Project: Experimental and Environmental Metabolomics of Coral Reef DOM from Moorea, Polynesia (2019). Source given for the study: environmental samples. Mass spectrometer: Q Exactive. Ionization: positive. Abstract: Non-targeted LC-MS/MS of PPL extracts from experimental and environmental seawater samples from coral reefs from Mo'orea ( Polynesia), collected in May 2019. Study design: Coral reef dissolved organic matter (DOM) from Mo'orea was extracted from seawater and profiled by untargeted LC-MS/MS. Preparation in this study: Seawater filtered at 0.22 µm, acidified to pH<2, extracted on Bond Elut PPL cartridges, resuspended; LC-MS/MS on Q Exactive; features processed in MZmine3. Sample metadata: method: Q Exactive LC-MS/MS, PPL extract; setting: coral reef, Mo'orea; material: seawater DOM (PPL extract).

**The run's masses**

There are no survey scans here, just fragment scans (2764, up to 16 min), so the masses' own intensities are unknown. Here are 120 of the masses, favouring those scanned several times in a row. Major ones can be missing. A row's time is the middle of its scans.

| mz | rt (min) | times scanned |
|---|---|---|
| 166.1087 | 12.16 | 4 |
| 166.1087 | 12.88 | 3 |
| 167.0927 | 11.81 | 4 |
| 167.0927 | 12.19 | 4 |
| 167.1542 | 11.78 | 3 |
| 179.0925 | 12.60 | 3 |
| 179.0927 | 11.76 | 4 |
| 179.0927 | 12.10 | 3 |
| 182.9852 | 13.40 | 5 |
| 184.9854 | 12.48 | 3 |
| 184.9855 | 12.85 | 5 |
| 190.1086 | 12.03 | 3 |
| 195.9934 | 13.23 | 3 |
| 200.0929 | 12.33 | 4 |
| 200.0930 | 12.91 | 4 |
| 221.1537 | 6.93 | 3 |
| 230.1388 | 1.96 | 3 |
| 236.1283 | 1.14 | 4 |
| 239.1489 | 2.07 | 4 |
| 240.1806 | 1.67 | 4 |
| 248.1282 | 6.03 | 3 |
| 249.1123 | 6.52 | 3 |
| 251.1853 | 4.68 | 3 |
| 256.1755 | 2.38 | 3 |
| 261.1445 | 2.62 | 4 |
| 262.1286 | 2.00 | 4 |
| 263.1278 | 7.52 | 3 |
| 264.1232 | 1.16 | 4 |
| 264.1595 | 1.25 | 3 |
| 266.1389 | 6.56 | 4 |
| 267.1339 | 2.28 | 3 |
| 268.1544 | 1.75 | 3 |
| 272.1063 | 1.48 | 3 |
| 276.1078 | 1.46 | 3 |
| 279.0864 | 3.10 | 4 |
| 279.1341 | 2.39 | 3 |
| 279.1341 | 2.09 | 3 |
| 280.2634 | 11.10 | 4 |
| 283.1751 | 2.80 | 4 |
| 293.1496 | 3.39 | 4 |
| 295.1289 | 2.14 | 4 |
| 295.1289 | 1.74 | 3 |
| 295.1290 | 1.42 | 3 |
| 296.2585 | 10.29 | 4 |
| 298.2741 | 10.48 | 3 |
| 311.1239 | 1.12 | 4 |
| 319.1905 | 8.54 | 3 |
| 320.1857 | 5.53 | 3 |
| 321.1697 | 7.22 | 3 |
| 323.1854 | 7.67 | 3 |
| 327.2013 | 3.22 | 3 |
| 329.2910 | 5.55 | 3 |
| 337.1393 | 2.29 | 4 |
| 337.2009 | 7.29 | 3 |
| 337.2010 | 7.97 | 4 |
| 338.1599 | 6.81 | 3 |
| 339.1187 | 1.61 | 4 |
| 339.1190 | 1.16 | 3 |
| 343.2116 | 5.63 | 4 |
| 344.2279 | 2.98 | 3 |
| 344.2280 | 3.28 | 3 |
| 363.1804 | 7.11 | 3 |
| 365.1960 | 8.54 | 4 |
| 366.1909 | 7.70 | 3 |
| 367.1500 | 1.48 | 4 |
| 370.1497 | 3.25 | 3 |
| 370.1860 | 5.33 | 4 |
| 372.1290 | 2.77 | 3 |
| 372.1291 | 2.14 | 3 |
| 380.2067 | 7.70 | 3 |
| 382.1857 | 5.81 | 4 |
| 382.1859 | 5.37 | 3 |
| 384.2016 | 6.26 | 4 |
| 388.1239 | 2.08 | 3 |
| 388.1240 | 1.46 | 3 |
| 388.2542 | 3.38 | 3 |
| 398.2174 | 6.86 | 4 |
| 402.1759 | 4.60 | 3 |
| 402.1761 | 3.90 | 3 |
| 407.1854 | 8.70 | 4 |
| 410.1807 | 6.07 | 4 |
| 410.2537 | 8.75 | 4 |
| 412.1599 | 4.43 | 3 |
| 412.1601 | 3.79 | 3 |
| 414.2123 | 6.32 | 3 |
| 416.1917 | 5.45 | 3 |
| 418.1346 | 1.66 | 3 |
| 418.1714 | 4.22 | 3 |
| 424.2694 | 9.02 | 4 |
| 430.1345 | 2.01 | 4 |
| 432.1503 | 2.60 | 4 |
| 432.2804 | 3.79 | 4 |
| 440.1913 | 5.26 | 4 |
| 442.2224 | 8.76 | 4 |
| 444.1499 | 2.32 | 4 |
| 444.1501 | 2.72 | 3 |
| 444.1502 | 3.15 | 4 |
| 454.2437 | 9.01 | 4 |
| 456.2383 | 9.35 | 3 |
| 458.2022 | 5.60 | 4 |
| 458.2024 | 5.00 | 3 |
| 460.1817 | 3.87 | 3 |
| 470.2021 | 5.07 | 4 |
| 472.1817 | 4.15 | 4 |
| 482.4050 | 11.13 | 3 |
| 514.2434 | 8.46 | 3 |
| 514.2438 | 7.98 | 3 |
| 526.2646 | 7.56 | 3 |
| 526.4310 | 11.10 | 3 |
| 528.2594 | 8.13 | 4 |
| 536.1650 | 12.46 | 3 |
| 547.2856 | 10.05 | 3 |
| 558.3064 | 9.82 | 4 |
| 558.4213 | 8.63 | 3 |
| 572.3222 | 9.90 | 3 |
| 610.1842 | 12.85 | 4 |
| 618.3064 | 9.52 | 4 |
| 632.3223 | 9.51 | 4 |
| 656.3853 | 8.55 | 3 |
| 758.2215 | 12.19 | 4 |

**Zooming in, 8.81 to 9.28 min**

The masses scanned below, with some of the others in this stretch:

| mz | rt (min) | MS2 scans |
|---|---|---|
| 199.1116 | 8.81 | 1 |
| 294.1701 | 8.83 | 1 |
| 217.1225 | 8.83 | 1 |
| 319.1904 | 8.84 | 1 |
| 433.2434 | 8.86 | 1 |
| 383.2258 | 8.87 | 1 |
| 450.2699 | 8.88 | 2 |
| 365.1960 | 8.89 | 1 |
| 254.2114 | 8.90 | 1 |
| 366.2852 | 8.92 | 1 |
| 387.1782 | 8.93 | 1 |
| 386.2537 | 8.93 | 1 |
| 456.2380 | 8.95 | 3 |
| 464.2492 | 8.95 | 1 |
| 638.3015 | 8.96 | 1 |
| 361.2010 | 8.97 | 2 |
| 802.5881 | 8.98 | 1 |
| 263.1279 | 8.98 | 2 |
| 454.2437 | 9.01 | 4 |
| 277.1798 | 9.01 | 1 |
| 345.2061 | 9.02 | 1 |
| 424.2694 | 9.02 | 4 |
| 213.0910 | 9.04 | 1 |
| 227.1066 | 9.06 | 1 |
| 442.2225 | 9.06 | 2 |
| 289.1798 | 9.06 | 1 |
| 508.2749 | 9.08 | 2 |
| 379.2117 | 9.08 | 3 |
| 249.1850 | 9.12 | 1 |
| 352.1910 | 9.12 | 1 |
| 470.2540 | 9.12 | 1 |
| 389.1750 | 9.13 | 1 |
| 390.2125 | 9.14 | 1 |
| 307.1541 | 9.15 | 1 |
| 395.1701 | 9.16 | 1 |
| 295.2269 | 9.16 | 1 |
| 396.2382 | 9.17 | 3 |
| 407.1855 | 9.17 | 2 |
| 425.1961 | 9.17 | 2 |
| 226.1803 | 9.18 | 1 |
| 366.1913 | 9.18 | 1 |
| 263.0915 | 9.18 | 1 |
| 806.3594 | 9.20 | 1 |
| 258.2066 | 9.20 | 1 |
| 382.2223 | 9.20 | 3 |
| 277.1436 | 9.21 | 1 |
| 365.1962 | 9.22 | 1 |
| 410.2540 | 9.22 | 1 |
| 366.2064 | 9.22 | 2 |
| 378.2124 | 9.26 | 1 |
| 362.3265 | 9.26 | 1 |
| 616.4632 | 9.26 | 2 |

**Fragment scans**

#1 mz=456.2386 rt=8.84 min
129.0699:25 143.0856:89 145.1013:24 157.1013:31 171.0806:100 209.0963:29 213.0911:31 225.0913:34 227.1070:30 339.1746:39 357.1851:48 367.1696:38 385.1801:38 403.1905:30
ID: Ranked ion formulas (unconfirmed): C26H34NO6+, score 0.82. Assuming C26H34NO6+: fragments: 403.1905 C26H27O4+, 385.1801 C26H25O3+, 367.1696 C26H23O2+, 357.1851 C25H25O2+, 339.1746 C25H23O+, 227.1070 C15H15O2+, 225.0913 C15H13O2+, 213.0911 C14H13O2+, 209.0963 C15H13O+, 171.0806 C12H11O+, 157.1013 C12H13+, 145.1013 C11H13+, 143.0856 C11H11+, 129.0699 C10H9+. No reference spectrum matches.

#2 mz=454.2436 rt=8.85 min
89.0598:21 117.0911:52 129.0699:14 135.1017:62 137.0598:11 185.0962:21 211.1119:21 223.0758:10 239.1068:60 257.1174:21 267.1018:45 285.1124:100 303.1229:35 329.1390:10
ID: Likely formula C23H32O8 ([M+NH4]+, ion C23H36NO8+).
Fragment ions:
m/z 89.0598 C4H9O2+
m/z 117.0911 C6H13O2+
m/z 129.0699 C10H9+
m/z 135.1017 C6H15O3+
m/z 137.0598 C8H9O2+
m/z 185.0962 C13H13O+
m/z 211.1119 C15H15O+
m/z 223.0758 C15H11O2+
m/z 239.1068 C16H15O2+

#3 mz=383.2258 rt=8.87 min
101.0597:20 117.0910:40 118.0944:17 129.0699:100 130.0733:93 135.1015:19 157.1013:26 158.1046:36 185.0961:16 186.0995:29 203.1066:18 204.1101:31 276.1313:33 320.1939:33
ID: The ion is C20H32NO6+. The selected precursor is its M+1 isotope peak.

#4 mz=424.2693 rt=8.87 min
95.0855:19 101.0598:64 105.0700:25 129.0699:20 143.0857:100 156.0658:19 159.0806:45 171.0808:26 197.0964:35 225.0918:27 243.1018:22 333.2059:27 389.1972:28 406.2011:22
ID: Likely formula C23H34O6 ([M+NH4]+, ion C23H38NO6+).
Fragment ions:
m/z 95.0855 C7H11+
m/z 101.0598 C5H9O2+
m/z 105.0700 C8H9+
m/z 129.0699 C10H9+
m/z 143.0857 C11H11+
m/z 156.0658 C7H10NO3+
m/z 159.0806 C11H11O+
m/z 171.0808 C12H11O+
m/z 197.0964 C14H13O+
m/z 225.0918 C15H13O2+
m/z 333.2059 C20H29O4+

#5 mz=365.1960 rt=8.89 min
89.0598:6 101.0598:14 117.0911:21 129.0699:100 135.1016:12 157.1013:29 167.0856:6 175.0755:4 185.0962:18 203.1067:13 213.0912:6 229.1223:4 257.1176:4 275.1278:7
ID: Likely formula C20H28O6 ([M+H]+, ion C20H29O6+).
Fragment ions:
m/z 89.0598 C4H9O2+
m/z 101.0598 C5H9O2+
m/z 117.0911 C6H13O2+
m/z 129.0699 C10H9+
m/z 135.1016 C6H15O3+
m/z 157.1013 C12H13+
m/z 167.0856 C13H11+
m/z 185.0962 C13H13O+
m/z 203.1067 C13H15O2+
m/z 275.1278 C16H19O4+

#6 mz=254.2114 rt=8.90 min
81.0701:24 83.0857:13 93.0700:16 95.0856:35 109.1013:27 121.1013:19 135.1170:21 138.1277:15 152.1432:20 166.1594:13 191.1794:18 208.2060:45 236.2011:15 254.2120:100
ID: The ion is C15H28NO2+.
Fragment ions:
m/z 81.0701 C6H9+
m/z 83.0857 C6H11+
m/z 93.0700 C7H9+
m/z 95.0856 C7H11+
m/z 109.1013 C8H13+
m/z 121.1013 C9H13+
m/z 135.1170 C10H15+
m/z 138.1277 C9H16N+
m/z 152.1432 C10H18N+
m/z 166.1594 C11H20N+
m/z 191.1794 C14H23+
m/z 208.2060 C14H26N+
m/z 236.2011 C15H26NO+
m/z 254.2120 precursor

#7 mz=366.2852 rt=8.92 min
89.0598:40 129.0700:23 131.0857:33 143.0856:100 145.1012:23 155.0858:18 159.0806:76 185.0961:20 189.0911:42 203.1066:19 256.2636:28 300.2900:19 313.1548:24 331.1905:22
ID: Ion formula probably C18H40NO6+.
Fragment ions:
m/z 89.0598 C4H9O2+
m/z 129.0700 C10H9+
m/z 131.0857 C10H11+
m/z 143.0856 C11H11+
m/z 145.1012 C11H13+
m/z 155.0858 C12H11+
m/z 159.0806 C11H11O+
m/z 256.2636 C16H34NO+

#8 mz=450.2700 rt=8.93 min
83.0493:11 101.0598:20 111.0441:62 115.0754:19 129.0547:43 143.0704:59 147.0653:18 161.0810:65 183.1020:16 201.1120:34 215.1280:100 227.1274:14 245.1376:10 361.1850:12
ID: Likely formula C21H36O9 ([M+NH4]+, ion C21H40NO9+).
Fragment ions:
m/z 83.0493 C5H7O+
m/z 101.0598 C5H9O2+
m/z 111.0441 C6H7O2+
m/z 115.0754 C6H11O2+
m/z 129.0547 C6H9O3+
m/z 143.0704 C7H11O3+
m/z 147.0653 C6H11O4+
m/z 161.0810 C7H13O4+
m/z 183.1020 C10H15O3+
m/z 201.1120 C10H17O4+
m/z 215.1280 C11H19O4+
m/z 227.1274 C12H19O4+
m/z 245.1376 C12H21O5+
m/z 361.1850 C17H29O8+

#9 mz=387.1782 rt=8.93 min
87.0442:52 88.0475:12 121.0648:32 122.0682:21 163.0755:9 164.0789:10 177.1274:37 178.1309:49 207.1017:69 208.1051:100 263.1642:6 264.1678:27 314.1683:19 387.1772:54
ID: Elutes with scan 5, and the two masses fit one molecule, C20H28O6, as [M+H]+ there and [M+Na]+ here. So this ion is probably C20H28NaO6+.

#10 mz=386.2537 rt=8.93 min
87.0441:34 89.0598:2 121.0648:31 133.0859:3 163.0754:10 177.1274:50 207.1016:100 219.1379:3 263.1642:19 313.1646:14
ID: [M+NH4]+ of C20H32O6, probably Cc1cc(CCC(=O)OCCOCCOCCO)cc(C(C)(C)C)c1O. Class: Benzene and substituted derivatives.
Ranked candidates for C20H32O6 [M+NH4]+:
Cc1cc(CCC(=O)OCCOCCOCCO)cc(C(C)(C)C)c1O (0.80)
something else (0.20)
Fragment ions:
m/z 87.0441 C4H7O2+
m/z 121.0648 C8H9O+
m/z 163.0754 C10H11O2+
m/z 177.1274 C12H17O+ (*Cc1cc(C)c(O)c(C(C)(C)C)c1)
m/z 207.1016 C12H15O3+
m/z 313.1646 C16H25O6+ (*c1cc(CCC(=O)OCCOCCOCCO)cc(C)c1O)

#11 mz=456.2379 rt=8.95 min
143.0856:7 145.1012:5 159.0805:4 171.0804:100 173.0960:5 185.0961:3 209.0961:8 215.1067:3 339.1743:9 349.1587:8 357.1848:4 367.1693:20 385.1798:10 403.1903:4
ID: Likely formula C26H30O6 ([M+NH4]+, ion C26H34NO6+).
Fragment ions:
m/z 143.0856 C11H11+
m/z 145.1012 C11H13+
m/z 159.0805 C11H11O+
m/z 171.0804 C12H11O+
m/z 173.0960 C12H13O+
m/z 209.0961 C15H13O+
m/z 339.1743 C25H23O+
m/z 367.1693 C26H23O2+
m/z 385.1798 C26H25O3+

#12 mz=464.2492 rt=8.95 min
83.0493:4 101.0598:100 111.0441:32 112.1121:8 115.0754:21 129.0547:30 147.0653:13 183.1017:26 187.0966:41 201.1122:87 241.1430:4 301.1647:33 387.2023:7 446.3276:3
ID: The ion is C21H38NO10+.
Fragment ions:
m/z 101.0598 C5H9O2+
m/z 111.0441 C6H7O2+
m/z 115.0754 C6H11O2+
m/z 129.0547 C6H9O3+
m/z 147.0653 C6H11O4+
m/z 183.1017 C10H15O3+
m/z 187.0966 C9H15O4+
m/z 201.1122 C10H17O4+
m/z 241.1430 C13H21O4+
m/z 301.1647 C15H25O6+
m/z 387.2023 C19H31O8+

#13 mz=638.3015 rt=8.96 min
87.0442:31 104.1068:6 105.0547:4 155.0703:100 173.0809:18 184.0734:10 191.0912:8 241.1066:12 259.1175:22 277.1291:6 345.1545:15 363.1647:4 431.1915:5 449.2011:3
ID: [M+NH4]+ of C28H44O15, probably CC(O)CC(=O)OC(C)CC(=O)OC(C)CC(=O)OC(C)CC(=O)OC(C)CC(=O)OC(C)CC(=O)OC(C)CC(=O)O.
Ranked candidates for C28H44O15 [M+NH4]+:
CC(O)CC(=O)OC(C)CC(=O)OC(C)CC(=O)OC(C)CC(=O)OC(C)CC(=O)OC(C)CC(=O)OC(C)CC(=O)O (0.74)
something else (0.26)
Fragment ions:
m/z 87.0442 C4H7O2+
m/z 105.0547 C4H9O3+
m/z 155.0703 C8H11O3+
m/z 173.0809 C8H13O4+
m/z 191.0912 C8H15O5+
m/z 241.1066 C12H17O5+
m/z 259.1175 C12H19O6+
m/z 277.1291 C12H21O7+
m/z 345.1545 C16H25O8+
m/z 363.1647 C16H27O9+
m/z 431.1915 C20H31O10+

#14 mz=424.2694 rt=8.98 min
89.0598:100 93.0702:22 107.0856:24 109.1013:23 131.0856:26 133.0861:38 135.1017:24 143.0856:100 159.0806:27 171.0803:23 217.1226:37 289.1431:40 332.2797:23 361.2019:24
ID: Likely formula C23H34O6 ([M+NH4]+, ion C23H38NO6+).
Fragment ions:
m/z 93.0702 C7H9+
m/z 107.0856 C8H11+
m/z 109.1013 C8H13+
m/z 131.0856 C10H11+
m/z 135.1017 C6H15O3+
m/z 143.0856 C11H11+
m/z 159.0806 C11H11O+
m/z 171.0803 C12H11O+
m/z 217.1226 C14H17O2+
m/z 361.2019 C21H29O5+

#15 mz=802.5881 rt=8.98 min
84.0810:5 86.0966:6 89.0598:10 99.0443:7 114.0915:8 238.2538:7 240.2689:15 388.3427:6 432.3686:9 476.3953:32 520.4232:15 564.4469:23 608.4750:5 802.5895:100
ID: Ion formula probably C40H84NO14+.
Fragment ions:
m/z 84.0810 C5H10N+
m/z 86.0966 C5H12N+
m/z 89.0598 C4H9O2+
m/z 99.0443 C5H7O2+
m/z 114.0915 C6H12NO+
m/z 238.2538 C16H32N+
m/z 240.2689 C16H34N+
m/z 388.3427 C22H46NO4+
m/z 432.3686 C24H50NO5+
m/z 476.3953 C26H54NO6+
m/z 564.4469 C30H62NO8+
m/z 608.4750 C32H66NO9+
m/z 802.5895 precursor

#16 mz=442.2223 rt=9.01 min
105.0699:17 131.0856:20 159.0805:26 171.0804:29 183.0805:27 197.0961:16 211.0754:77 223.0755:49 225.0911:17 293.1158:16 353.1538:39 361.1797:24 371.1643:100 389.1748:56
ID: Likely formula C25H28O6 ([M+NH4]+, ion C25H32NO6+).
Fragment ions:
m/z 105.0699 C8H9+
m/z 131.0856 C10H11+
m/z 159.0805 C11H11O+
m/z 171.0804 C12H11O+
m/z 183.0805 C13H11O+
m/z 197.0961 C14H13O+
m/z 211.0754 C14H11O2+
m/z 223.0755 C15H11O2+
m/z 225.0911 C15H13O2+
m/z 353.1538 C25H21O2+
m/z 361.1797 C24H25O3+
m/z 371.1643 C25H23O3+
m/z 389.1748 C25H25O4+

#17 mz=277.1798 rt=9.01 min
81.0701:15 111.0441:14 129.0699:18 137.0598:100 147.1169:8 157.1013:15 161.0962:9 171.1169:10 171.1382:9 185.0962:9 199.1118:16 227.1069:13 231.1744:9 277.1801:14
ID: The ion is C17H25O3+.
Fragment ions:
m/z 81.0701 C6H9+
m/z 111.0441 C6H7O2+
m/z 129.0699 C10H9+
m/z 137.0598 C8H9O2+
m/z 147.1169 C11H15+
m/z 157.1013 C12H13+
m/z 161.0962 C11H13O+
m/z 171.1169 C13H15+
m/z 171.1382 C10H19O2+
m/z 199.1118 C14H15O+
m/z 231.1744 C16H23O+
m/z 277.1801 precursor

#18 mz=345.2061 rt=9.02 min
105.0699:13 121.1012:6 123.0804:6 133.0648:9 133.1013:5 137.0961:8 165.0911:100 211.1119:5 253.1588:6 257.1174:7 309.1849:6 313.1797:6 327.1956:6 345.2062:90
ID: The ion is C21H29O4+.
Fragment ions:
m/z 105.0699 C8H9+
m/z 121.1012 C9H13+
m/z 123.0804 C8H11O+
m/z 133.0648 C9H9O+
m/z 133.1013 C10H13+
m/z 137.0961 C9H13O+
m/z 165.0911 C10H13O2+
m/z 211.1119 C15H15O+
m/z 253.1588 C18H21O+
m/z 257.1174 C16H17O3+
m/z 309.1849 C21H25O2+
m/z 313.1797 C20H25O3+
m/z 327.1956 C21H27O3+
m/z 345.2062 precursor

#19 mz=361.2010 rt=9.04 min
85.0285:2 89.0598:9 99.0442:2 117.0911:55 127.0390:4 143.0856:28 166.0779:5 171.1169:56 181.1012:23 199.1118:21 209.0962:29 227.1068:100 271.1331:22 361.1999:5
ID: The ion is C21H29O5+.
Fragment ions:
m/z 117.0911 C6H13O2+
m/z 127.0390 C6H7O3+
m/z 143.0856 C11H11+
m/z 171.1169 C13H15+
m/z 181.1012 C14H13+
m/z 199.1118 C14H15O+
m/z 227.1068 C15H15O2+
m/z 271.1331 C17H19O3+
m/z 361.1999 precursor

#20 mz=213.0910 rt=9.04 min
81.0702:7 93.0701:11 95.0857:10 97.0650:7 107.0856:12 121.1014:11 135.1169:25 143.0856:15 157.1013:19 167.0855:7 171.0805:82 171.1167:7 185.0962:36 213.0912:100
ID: The ion is C14H13O2+.
Fragment ions:
m/z 81.0702 C6H9+
m/z 93.0701 C7H9+
m/z 97.0650 C6H9O+
m/z 143.0856 C11H11+
m/z 157.1013 C12H13+
m/z 167.0855 C13H11+
m/z 171.0805 C12H11O+
m/z 185.0962 C13H13O+
m/z 213.0912 precursor

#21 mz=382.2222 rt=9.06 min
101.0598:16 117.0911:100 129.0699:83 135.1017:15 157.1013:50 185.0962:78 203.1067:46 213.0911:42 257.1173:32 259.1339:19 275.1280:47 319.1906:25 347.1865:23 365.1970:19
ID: Likely formula C20H28O6 ([M+NH4]+, ion C20H32NO6+).
Fragment ions:
m/z 101.0598 C5H9O2+
m/z 117.0911 C6H13O2+
m/z 129.0699 C10H9+
m/z 135.1017 C6H15O3+
m/z 157.1013 C12H13+
m/z 185.0962 C13H13O+
m/z 203.1067 C13H15O2+
m/z 319.1906 C19H27O4+
m/z 347.1865 C20H27O5+
m/z 365.1970 C20H29O6+

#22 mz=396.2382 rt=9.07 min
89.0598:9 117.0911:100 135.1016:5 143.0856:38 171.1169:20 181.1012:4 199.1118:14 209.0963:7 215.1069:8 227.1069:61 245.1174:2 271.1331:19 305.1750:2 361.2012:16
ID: Likely formula C21H30O6 ([M+NH4]+, ion C21H34NO6+).
Fragment ions:
m/z 117.0911 C6H13O2+
m/z 135.1016 C6H15O3+
m/z 143.0856 C11H11+
m/z 171.1169 C13H15+
m/z 181.1012 C14H13+
m/z 199.1118 C14H15O+
m/z 209.0963 C15H13O+
m/z 215.1069 C14H15O2+
m/z 361.2012 C21H29O5+

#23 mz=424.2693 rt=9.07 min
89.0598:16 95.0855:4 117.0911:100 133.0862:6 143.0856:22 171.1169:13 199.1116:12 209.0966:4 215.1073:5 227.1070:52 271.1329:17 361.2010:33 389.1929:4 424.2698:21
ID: Likely formula C23H34O6 ([M+NH4]+, ion C23H38NO6+).
Fragment ions:
m/z 95.0855 C7H11+
m/z 117.0911 C6H13O2+
m/z 143.0856 C11H11+
m/z 171.1169 C13H15+
m/z 199.1116 C14H15O+
m/z 215.1073 C14H15O2+
m/z 227.1070 C15H15O2+
m/z 361.2010 C21H29O5+
m/z 424.2698 precursor

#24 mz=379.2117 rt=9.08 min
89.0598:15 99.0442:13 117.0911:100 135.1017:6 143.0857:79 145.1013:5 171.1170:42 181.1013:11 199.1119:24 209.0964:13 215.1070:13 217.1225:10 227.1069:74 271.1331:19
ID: Likely formula C21H30O6 ([M+H]+, ion C21H31O6+).
Fragment ions:
m/z 99.0442 C5H7O2+
m/z 117.0911 C6H13O2+
m/z 135.1017 C6H15O3+
m/z 143.0857 C11H11+
m/z 145.1013 C11H13+
m/z 171.1170 C13H15+
m/z 181.1013 C14H13+
m/z 199.1119 C14H15O+
m/z 215.1070 C14H15O2+
m/z 217.1225 C14H17O2+

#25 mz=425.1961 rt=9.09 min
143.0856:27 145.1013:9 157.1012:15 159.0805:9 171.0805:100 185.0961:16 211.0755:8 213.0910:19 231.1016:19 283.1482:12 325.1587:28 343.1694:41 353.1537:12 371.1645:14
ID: The ion is C25H29O6+.
Fragment ions:
m/z 143.0856 C11H11+
m/z 145.1013 C11H13+
m/z 157.1012 C12H13+
m/z 159.0805 C11H11O+
m/z 171.0805 C12H11O+
m/z 185.0961 C13H13O+
m/z 211.0755 C14H11O2+
m/z 213.0910 C14H13O2+
m/z 231.1016 C14H15O3+
m/z 283.1482 C22H19+
m/z 325.1587 C24H21O+
m/z 343.1694 C24H23O2+
m/z 353.1537 C25H21O2+
m/z 371.1645 C25H23O3+

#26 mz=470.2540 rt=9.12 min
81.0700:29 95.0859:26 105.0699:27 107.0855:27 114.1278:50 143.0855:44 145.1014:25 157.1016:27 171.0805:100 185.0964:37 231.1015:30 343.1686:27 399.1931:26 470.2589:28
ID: Ranked ion formulas (unconfirmed): C27H36NO6+, score 0.84. Assuming C27H36NO6+: fragments: 343.1686 C24H23O2+, 231.1015 C14H15O3+, 185.0964 C13H13O+, 171.0805 C12H11O+, 157.1016 C12H13+, 145.1014 C11H13+, 143.0855 C11H11+, 114.1278 C7H16N+, 107.0855 C8H11+, 105.0699 C8H9+, 95.0859 C7H11+, 81.0700 C6H9+. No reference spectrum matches.

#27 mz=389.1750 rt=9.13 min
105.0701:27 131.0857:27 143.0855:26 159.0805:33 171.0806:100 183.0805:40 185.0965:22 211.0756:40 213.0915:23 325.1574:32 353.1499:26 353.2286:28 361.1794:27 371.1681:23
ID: Comes out with scan 16, and the two masses fit one molecule, C25H28O6, as [M+NH4]+ there and [M+H-2H2O]+ here. The ion is then C25H25O4+.
Fragment ions:
m/z 105.0701 C8H9+
m/z 131.0857 C10H11+
m/z 143.0855 C11H11+
m/z 159.0805 C11H11O+
m/z 171.0806 C12H11O+
m/z 183.0805 C13H11O+
m/z 185.0965 C13H13O+
m/z 211.0756 C14H11O2+
m/z 213.0915 C14H13O2+
m/z 361.1794 C24H25O3+

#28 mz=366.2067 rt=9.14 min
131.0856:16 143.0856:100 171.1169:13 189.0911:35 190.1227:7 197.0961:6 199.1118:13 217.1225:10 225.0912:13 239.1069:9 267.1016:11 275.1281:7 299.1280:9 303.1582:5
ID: Ranked ion formulas (unconfirmed): C23H28NO3+, score 0.68. Assuming C23H28NO3+: peaks explained: 267.1016 C17H15O3+, 239.1069 C16H15O2+, 225.0912 C15H13O2+, 217.1225 C14H17O2+, 199.1118 C14H15O+, 197.0961 C14H13O+, 190.1227 C12H16NO+, 189.0911 C12H13O2+, 171.1169 C13H15+, 143.0856 C11H11+, 131.0856 C10H11+. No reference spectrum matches.

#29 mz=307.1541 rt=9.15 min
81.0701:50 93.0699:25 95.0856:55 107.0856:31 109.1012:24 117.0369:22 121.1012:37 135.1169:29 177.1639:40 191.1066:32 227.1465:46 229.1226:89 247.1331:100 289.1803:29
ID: Tentatively C=C1CCC(OC(C)=O)C2(C)CC3(O)OC(=O)C(C)=C3CC12 or a related isomer (C17H22O5, [M+H]+). Class: Prenol lipids.
Ranked candidates for C17H22O5 [M+H]+:
C=C1CCC(OC(C)=O)C2(C)CC3(O)OC(=O)C(C)=C3CC12 (0.30)
something else (0.70)
Fragment ions:
m/z 81.0701 C6H9+
m/z 93.0699 C7H9+
m/z 95.0856 C7H11+
m/z 107.0856 C8H11+
m/z 109.1012 C8H13+
m/z 121.1012 C9H13+
m/z 135.1169 C10H15+
m/z 177.1639 C13H21+
m/z 191.1066 C12H15O2+
m/z 229.1226 C15H17O2+
m/z 247.1331 C15H19O3+

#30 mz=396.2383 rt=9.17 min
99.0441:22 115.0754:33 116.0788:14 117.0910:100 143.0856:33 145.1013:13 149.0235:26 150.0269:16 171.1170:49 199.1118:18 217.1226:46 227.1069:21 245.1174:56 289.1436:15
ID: Likely formula C21H30O6 ([M+NH4]+, ion C21H34NO6+).
Fragment ions:
m/z 99.0441 C5H7O2+
m/z 115.0754 C6H11O2+
m/z 117.0910 C6H13O2+
m/z 143.0856 C11H11+
m/z 145.1013 C11H13+
m/z 149.0235 C8H5O3+
m/z 171.1170 C13H15+
m/z 199.1118 C14H15O+
m/z 217.1226 C14H17O2+

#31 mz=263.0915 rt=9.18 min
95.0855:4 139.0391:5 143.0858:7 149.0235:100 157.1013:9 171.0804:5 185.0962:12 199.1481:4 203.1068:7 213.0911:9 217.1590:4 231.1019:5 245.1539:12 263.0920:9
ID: Ion formula probably C14H15O5+.
Fragment ions:
m/z 139.0391 C7H7O3+
m/z 143.0858 C11H11+
m/z 149.0235 C8H5O3+
m/z 157.1013 C12H13+
m/z 171.0804 C12H11O+
m/z 185.0962 C13H13O+
m/z 263.0920 precursor

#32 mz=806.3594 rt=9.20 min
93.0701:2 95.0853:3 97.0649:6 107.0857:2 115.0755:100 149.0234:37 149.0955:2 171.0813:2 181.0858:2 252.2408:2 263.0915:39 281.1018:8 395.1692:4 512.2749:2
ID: Low-mass fragments fit 115.0755 C6H11O2+, 97.0649 C6H9O+. Formula: undetermined. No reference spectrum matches.

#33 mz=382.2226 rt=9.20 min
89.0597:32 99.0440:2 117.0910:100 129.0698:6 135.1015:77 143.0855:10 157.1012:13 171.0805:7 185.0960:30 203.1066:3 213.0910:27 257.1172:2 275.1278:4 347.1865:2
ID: Likely formula C20H28O6 ([M+NH4]+, ion C20H32NO6+).
Fragment ions:
m/z 89.0597 C4H9O2+
m/z 117.0910 C6H13O2+
m/z 129.0698 C10H9+
m/z 135.1015 C6H15O3+
m/z 143.0855 C11H11+
m/z 157.1012 C12H13+
m/z 171.0805 C12H11O+
m/z 185.0960 C13H13O+

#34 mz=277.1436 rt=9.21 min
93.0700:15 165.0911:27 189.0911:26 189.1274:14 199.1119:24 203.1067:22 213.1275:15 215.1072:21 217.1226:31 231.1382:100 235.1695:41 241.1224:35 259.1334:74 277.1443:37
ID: Likely formula C16H20O4 ([M+H]+, ion C16H21O4+).
Ranked candidates:
CC1=C(C)C(=O)C(CCC2(C)CCC(=O)O2)=C(C)C1=O as [M+H]+ (0.21)
CC(=CCC1=C(C)C(=O)C(C)=C(C)C1=O)CCC(=O)O as [M+H]+ (0.16)
Tocopheronic acid, CC1=C(C)C(=O)C(CCC(C)(O)CCC(=O)O)=C(C)C1=O as [M+H-H2O]+ (0.07)
something else (0.56)
Fragment ions:
m/z 93.0700 C7H9+
m/z 165.0911 C10H13O2+
m/z 189.0911 C12H13O2+
m/z 189.1274 C13H17O+
m/z 199.1119 C14H15O+
m/z 203.1067 C13H15O2+
m/z 213.1275 C15H17O+
m/z 215.1072 C14H15O2+
m/z 217.1226 C14H17O2+
m/z 231.1382 C15H19O2+
m/z 241.1224 C16H17O2+
m/z 259.1334 C16H19O3+
m/z 277.1443 precursor

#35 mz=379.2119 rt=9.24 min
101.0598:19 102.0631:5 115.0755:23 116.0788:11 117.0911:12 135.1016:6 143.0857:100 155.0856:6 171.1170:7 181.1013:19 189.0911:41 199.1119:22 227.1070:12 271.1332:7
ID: Likely formula C21H30O6 ([M+H]+, ion C21H31O6+).
Fragment ions:
m/z 101.0598 C5H9O2+
m/z 115.0755 C6H11O2+
m/z 117.0911 C6H13O2+
m/z 135.1016 C6H15O3+
m/z 143.0857 C11H11+
m/z 155.0856 C12H11+
m/z 171.1170 C13H15+
m/z 181.1013 C14H13+
m/z 189.0911 C12H13O2+
m/z 199.1119 C14H15O+

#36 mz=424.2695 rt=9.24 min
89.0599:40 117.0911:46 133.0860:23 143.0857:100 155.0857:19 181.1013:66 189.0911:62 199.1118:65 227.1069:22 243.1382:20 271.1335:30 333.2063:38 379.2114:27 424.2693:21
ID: Likely formula C23H34O6 ([M+NH4]+, ion C23H38NO6+).
Fragment ions:
m/z 117.0911 C6H13O2+
m/z 143.0857 C11H11+
m/z 155.0857 C12H11+
m/z 181.1013 C14H13+
m/z 189.0911 C12H13O2+
m/z 199.1118 C14H15O+
m/z 227.1069 C15H15O2+
m/z 333.2063 C20H29O4+
m/z 379.2114 C21H31O6+
m/z 424.2693 precursor

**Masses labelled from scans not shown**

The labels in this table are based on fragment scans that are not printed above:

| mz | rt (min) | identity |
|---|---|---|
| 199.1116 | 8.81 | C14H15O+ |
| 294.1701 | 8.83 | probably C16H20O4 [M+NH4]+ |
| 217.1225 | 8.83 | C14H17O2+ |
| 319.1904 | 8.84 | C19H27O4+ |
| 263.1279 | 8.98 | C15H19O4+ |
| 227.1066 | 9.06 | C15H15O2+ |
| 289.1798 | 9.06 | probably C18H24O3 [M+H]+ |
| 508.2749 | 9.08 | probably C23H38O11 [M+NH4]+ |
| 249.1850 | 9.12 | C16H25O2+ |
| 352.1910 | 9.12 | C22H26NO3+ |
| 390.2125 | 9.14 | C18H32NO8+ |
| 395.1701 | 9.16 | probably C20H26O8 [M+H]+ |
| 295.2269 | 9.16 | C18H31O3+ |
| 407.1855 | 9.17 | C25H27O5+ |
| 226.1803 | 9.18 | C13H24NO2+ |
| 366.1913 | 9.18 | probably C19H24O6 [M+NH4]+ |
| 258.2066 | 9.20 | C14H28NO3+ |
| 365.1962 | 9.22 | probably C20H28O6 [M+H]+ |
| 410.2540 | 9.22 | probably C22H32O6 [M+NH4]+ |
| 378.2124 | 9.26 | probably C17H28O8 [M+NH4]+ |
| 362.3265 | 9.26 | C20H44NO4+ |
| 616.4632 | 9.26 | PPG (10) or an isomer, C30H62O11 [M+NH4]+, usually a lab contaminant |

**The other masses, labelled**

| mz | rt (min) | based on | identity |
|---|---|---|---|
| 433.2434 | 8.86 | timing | probably [M+H]+ of the molecule that gives 450.2699 (C21H36O9) |
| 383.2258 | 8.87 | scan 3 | perhaps an isotope peak of C20H32NO6+ |
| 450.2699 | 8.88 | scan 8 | probably C21H36O9 [M+NH4]+ |
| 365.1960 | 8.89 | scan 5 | probably C20H28O6 [M+H]+ |
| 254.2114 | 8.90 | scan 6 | C15H28NO2+ |
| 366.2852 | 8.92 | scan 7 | tentatively C18H40NO6+ |
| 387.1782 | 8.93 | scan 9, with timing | probably [M+Na]+ of the molecule that gives 365.1960 (C20H28O6) |
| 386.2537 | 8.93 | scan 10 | likely Cc1cc(CCC(=O)OCCOCCOCCO)cc(C(C)(C)C)c1O, C20H32O6 [M+NH4]+, usually a lab contaminant |
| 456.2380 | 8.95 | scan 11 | probably C26H30O6 [M+NH4]+ |
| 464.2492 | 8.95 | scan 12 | C21H38NO10+ |
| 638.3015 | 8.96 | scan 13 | likely CC(O)CC(=O)OC(C)CC(=O)OC(C)CC(=O)OC(C)CC(=O)OC(C)CC(=O)OC(C)CC(=O)OC(C)CC(=O)O, C28H44O15 [M+NH4]+, usually a lab contaminant |
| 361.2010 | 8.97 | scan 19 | C21H29O5+ |
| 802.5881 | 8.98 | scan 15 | tentatively C40H84NO14+ |
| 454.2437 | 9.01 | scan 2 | probably C23H32O8 [M+NH4]+ |
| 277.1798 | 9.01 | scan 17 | C17H25O3+ |
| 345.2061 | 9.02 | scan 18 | C21H29O4+ |
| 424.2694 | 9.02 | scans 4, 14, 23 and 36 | probably C23H34O6 [M+NH4]+ |
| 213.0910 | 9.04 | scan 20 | C14H13O2+ |
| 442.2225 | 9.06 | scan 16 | probably C25H28O6 [M+NH4]+ |
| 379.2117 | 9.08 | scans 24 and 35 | probably C21H30O6 [M+H]+ |
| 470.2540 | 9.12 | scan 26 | unassigned |
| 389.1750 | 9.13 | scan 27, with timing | probably [M+H-2H2O]+ of the molecule that gives 442.2225 (C25H28O6) |
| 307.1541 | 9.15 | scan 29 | tentatively C=C1CCC(OC(C)=O)C2(C)CC3(O)OC(=O)C(C)=C3CC12 or an isomer, C17H22O5 [M+H]+ |
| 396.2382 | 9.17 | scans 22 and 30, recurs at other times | probably C21H30O6 [M+NH4]+ (perhaps background, or a peak's tail) |
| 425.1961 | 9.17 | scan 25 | C25H29O6+ |
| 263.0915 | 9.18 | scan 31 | tentatively C14H15O5+ |
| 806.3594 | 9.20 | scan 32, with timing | probably [2M+NH4]+ of the molecule that gives 395.1701 (C20H26O8) |
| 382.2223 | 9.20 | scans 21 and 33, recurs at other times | probably C20H28O6 [M+NH4]+ (perhaps background, or a peak's tail) |
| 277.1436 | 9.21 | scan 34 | probably C16H20O4 [M+H]+ |
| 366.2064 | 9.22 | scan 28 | unassigned |

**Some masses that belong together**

- At 8.88 min, 2 masses probably come from one molecule, C21H36O9: 450.2699 [M+NH4]+ and 433.2434 [M+H]+.
- At 8.89 min, 2 masses probably come from one molecule, C20H28O6: 365.1960 [M+H]+ and 387.1782 [M+Na]+.
- At 9.06 min, 2 masses probably come from one molecule, C25H28O6: 442.2225 [M+NH4]+ and 389.1750 [M+H-2H2O]+.
- At 9.16 min, 2 masses probably come from one molecule, C20H26O8: 395.1701 [M+H]+ and 806.3594 [2M+NH4]+.